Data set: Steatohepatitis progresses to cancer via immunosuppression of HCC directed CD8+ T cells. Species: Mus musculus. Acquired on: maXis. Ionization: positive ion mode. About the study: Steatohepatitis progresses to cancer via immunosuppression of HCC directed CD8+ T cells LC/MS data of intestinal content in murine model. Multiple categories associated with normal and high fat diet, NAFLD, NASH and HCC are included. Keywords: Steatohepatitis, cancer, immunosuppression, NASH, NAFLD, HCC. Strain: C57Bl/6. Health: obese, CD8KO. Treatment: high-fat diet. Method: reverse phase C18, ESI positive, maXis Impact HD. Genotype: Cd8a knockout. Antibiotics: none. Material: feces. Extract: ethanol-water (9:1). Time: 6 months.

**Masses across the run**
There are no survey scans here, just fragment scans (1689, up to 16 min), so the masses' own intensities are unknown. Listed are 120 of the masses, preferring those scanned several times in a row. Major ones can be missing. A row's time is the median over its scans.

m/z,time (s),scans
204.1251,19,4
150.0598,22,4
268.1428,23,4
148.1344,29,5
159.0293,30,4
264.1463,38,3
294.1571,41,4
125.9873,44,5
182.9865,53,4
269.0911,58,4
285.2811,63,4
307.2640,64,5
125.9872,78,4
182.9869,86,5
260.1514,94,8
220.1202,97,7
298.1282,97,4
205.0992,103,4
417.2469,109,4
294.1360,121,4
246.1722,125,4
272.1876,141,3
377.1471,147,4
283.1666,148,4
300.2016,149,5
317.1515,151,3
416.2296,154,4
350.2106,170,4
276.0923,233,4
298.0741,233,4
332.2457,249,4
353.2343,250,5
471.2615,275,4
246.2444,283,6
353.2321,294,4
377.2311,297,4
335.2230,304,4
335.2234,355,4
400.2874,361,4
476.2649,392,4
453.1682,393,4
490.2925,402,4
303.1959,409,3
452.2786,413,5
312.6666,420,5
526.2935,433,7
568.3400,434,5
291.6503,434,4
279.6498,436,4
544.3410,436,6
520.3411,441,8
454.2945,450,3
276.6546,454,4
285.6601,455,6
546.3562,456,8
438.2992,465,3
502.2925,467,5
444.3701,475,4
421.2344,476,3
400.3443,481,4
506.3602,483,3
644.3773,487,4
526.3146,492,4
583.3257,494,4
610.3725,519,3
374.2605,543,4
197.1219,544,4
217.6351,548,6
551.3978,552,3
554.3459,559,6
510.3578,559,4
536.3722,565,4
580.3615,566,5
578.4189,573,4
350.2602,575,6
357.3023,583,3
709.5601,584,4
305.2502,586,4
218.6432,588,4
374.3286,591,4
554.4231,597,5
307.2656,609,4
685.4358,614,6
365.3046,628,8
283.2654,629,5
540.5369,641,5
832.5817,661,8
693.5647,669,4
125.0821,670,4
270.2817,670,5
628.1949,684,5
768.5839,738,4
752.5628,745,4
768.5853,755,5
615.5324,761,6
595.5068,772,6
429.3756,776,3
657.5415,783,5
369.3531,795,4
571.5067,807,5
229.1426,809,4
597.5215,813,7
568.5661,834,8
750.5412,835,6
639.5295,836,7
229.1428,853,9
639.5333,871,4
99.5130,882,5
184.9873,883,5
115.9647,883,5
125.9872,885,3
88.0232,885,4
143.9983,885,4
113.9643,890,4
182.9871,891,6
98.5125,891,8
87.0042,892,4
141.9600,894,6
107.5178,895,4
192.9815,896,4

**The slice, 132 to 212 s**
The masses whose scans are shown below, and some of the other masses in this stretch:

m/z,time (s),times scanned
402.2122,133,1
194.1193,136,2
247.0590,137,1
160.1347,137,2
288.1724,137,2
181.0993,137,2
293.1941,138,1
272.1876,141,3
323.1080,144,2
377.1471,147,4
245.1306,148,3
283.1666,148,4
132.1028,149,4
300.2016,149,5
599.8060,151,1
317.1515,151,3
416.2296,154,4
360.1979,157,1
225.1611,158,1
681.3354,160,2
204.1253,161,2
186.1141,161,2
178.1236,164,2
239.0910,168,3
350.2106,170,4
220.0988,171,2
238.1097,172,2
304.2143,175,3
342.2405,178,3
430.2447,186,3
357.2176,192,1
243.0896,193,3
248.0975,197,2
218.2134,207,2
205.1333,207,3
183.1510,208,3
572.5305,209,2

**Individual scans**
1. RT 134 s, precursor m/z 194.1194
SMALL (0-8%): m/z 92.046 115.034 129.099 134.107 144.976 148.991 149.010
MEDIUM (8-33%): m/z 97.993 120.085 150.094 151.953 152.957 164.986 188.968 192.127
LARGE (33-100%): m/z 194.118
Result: Ion formula probably C11H16NO2+. This scan alone may not settle the call.

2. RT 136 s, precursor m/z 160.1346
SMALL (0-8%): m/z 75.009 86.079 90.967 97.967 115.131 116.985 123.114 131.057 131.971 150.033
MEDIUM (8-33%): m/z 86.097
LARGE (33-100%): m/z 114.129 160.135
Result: Ion formula C8H18NO2+; adduct and structure open. This scan alone may not settle the call. (p = 0.98).
Peaks: 86.097 = C5H12N+ (C3H6O2 lost); 114.129 = C7H16N+ (CH2O2 lost); 160.135 = C8H18NO2+ (precursor)

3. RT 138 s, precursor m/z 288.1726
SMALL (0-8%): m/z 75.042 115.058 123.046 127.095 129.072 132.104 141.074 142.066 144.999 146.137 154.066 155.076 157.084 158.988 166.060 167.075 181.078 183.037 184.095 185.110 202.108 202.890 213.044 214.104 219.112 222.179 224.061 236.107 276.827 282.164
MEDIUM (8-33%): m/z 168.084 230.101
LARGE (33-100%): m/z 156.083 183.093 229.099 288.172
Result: Ion formula probably C16H22N3O2+. (p = 0.62).
Peaks: 123.046 = C7H7O2+ (C9H15N3 lost); 129.072 = C10H9+ (C6H13N3O2 lost); 132.104 = C6H14NO2+ (C10H8N2 lost); 142.066 = C10H8N+ (C6H14N2O2 lost); 154.066 = C11H8N+ (C5H14N2O2 lost); 156.083 = C11H10N+ (C5H12N2O2 lost); 166.060 = C7H8N3O2+ (C9H14 lost); 168.084 = C12H10N+ (C4H12N2O2 lost); 183.093 = C12H11N2+ (C4H11NO2 lost); 185.110 = C12H13N2+ (C4H9NO2 lost); 219.112 = C12H15N2O2+ (C4H7N lost); 229.099 = C13H13N2O2+ (C3H9N lost); 288.172 = C16H22N3O2+ (precursor)

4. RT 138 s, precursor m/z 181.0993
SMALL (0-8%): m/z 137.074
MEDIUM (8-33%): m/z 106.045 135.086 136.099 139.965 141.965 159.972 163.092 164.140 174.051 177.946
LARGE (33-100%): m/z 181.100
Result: Ion formula probably C9H13N2O2+. This scan alone may not settle the call.

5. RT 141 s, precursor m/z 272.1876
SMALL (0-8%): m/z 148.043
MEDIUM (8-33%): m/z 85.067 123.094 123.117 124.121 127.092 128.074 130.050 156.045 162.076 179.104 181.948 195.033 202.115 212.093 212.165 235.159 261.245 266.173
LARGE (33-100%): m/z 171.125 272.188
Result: Neutral losses: C2H4O2 to 212.165. By mass alone: 85.067 C5H9O+.

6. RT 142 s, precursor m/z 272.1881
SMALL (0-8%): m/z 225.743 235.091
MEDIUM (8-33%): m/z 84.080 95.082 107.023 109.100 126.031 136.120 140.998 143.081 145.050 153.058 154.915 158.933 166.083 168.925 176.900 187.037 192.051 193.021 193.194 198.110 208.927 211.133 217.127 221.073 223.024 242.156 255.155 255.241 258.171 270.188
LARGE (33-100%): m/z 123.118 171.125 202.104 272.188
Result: By mass alone: 123.118 C9H15+, 84.080 C5H10N+.

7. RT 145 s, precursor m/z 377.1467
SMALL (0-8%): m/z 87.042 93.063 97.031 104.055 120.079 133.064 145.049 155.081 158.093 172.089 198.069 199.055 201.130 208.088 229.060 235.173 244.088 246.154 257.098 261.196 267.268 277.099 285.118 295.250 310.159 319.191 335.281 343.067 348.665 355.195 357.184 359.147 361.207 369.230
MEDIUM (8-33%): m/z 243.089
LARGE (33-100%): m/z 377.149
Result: Tentatively Riboflavin, Cc1cc2nc3c(=O)[nH]c(=O)nc-3n(CC(O)C(O)C(O)CO)c2cc1C (C17H20N4O6, [M+H]+). (p = 0.56). Class: Pteridines and derivatives.
Structure candidates for C17H20N4O6 [M+H]+, most likely first: Riboflavin, Cc1cc2nc3c(=O)[nH]c(=O)nc-3n(CC(O)C(O)C(O)CO)c2cc1C (0.56); Cc1ccc2c(nc3c(=O)[nH]c(=O)nc-3n2CC(O)C(O)C(O)CO)c1C (0.07); something else (0.37)
Peaks: 120.079 = C3H10N3O2+; 155.081 = C7H11N2O2+; 158.093 = C6H12N3O2+; 172.089 = C10H10N3+; 201.130 = C14H17O+ (C3H4N4O5 lost); 208.088 = C13H10N3+ (C4H11NO6 lost); 244.088 = C16H10N3+; 377.149 = C17H21N4O6+ (precursor)

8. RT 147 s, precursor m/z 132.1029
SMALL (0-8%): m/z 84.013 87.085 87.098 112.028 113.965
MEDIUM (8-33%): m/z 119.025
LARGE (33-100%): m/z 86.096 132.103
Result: Likely formula C6H13NO2 ([M+H]+, ion C6H14NO2+). (p = 0.98). Class: Carboxylic acids and derivatives.
Structure candidates for C6H13NO2 [M+H]+, most likely first: Leucine, CC(C)CC(N)C(=O)O (0.44); Isoleucine, CCC(C)C(N)C(=O)O (0.09); something else (0.47)
Peaks: 86.096 = C5H12N+ (CH2O2 lost); 132.103 = C6H14NO2+ (precursor)

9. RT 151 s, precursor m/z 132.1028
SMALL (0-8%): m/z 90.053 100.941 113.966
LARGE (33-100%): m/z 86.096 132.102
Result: Likely formula C6H13NO2 ([M+H]+, ion C6H14NO2+). (p = 0.99). Class: Carboxylic acids and derivatives.
Structure candidates for C6H13NO2 [M+H]+, most likely first: Leucine, CC(C)CC(N)C(=O)O (0.50); 2-(propylamino)propanoic acid, CCCNC(C)C(=O)O (0.04); 2-(propan-2-ylamino)propanoic acid, CC(C)NC(C)C(=O)O (0.04); something else (0.42)
Peaks: 86.096 = C5H12N+ (CH2O2 lost); 132.102 = C6H14NO2+ (precursor)

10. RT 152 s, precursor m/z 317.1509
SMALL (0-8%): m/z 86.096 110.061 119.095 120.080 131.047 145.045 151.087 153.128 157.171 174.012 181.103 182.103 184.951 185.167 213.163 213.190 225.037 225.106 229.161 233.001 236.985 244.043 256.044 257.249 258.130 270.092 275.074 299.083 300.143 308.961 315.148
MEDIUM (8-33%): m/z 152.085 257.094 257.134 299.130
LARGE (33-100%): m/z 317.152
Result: Ion formula probably C17H21N2O4+. Another ion of the same compound would help confirm this.

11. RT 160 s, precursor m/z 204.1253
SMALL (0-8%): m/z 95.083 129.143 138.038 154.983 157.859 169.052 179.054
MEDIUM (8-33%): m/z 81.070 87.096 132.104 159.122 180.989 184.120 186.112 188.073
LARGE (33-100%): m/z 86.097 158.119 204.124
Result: Ion formula C9H18NO4+; adduct and structure open. (p = 0.96). Class: Carboxylic acids and derivatives. This scan alone may not settle the call.
Peaks: 81.070 = C6H9+ (C3H9NO4 lost); 86.097 = C5H12N+ (C4H6O4 lost); 132.104 = C6H14NO2+ (C3H4O2 lost); 158.119 = C8H16NO2+ (CH2O2 lost); 186.112 = C9H16NO3+ (H2O lost); 204.124 = C9H18NO4+ (precursor)

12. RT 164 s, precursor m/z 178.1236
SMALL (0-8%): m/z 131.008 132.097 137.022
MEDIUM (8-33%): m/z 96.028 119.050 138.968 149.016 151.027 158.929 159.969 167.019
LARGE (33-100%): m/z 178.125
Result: Ion formula probably C11H16NO+. This spectrum alone may not be enough to confirm it.

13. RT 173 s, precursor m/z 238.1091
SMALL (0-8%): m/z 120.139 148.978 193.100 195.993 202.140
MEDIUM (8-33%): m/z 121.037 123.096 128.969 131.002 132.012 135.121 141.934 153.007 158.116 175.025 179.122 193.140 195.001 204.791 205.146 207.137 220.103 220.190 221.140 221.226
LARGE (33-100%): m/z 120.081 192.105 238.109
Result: Likely formula C12H15NO4 ([M+H]+, ion C12H16NO4+). (p = 0.93). Class: Carboxylic acids and derivatives.
Structure candidates for C12H15NO4 [M+H]+, most likely first: N-lactoyl-phenylalanine, CC(O)C(=O)NC(Cc1ccccc1)C(=O)O (0.23); 2-[(2-methoxyacetyl)amino]-3-phenylpropanoic acid, COCC(=O)NC(Cc1ccccc1)C(=O)O (0.03); something else (0.74)
Peaks: 120.081 = C8H10N+ (C4H6O4 lost); 192.105 = C11H14NO2+ (CH2O2 lost); 238.109 = C12H16NO4+ (precursor)

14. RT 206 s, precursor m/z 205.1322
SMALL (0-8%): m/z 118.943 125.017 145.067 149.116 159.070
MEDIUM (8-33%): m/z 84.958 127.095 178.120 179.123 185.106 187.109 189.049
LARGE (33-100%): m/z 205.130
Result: Ion formula C10H18N2NaO+; adduct and structure open. This scan alone may not settle the call.

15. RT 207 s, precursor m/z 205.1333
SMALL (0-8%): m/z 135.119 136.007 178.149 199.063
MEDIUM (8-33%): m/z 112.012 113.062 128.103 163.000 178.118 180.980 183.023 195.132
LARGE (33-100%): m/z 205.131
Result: Ion formula probably C10H18N2NaO+. This scan alone may not settle the call.

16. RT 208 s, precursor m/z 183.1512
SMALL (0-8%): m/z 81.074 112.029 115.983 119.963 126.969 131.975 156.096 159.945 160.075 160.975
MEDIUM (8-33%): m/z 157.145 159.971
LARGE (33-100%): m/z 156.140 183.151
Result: Likely formula C10H18N2O ([M+H]+, ion C10H19N2O+). This scan alone may not settle the call. (p = 0.86).
Peaks: 156.140 = C9H18NO+ (HCN lost); 183.151 = C10H19N2O+ (precursor)

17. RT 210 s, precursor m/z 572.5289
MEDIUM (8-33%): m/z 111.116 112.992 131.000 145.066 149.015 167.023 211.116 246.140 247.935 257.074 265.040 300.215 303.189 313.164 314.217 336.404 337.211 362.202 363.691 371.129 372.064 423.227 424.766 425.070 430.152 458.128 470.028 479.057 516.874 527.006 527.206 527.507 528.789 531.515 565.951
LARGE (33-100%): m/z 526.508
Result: Neutral losses: CH3NO to 527.507. By mass alone: 111.116 C8H15+.

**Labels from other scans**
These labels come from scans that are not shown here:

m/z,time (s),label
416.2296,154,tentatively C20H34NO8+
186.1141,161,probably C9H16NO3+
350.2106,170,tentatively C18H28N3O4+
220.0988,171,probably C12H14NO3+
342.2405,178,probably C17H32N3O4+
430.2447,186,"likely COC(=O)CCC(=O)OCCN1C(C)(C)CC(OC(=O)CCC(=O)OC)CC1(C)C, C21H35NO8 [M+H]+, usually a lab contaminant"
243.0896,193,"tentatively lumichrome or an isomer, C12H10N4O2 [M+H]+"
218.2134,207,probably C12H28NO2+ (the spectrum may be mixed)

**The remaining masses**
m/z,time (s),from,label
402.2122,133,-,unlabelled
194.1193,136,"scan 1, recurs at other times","tentatively C11H16NO2+ (perhaps background, or a peak's tail)"
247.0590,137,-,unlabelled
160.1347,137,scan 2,probably C8H18NO2+
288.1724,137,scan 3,tentatively C16H22N3O2+
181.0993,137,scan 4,tentatively C9H13N2O2+
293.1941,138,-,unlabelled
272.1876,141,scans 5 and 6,unlabelled
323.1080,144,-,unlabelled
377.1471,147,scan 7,"tentatively Riboflavin, C17H20N4O6 [M+H]+"
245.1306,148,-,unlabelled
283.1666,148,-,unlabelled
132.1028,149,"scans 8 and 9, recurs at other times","probably C6H13NO2 [M+H]+ (perhaps background, or a peak's tail)"
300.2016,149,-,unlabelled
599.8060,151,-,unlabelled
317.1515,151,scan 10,tentatively C17H21N2O4+
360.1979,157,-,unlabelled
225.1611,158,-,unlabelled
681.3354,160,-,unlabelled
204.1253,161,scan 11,probably C9H18NO4+
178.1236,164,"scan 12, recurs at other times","tentatively C11H16NO+ (perhaps background, or a peak's tail)"
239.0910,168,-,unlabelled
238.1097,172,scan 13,probably C12H15NO4 [M+H]+
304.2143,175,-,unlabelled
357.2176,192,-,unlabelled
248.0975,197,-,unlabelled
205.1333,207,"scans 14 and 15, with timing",probably [M+Na]+ of the molecule that gives 183.1510 (C10H18N2O)
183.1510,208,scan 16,probably C10H18N2O [M+H]+
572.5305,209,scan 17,unlabelled

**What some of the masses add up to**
- At 208 s, 2 masses probably come from one molecule, C10H18N2O: 183.1510 [M+H]+ and 205.1333 [M+Na]+.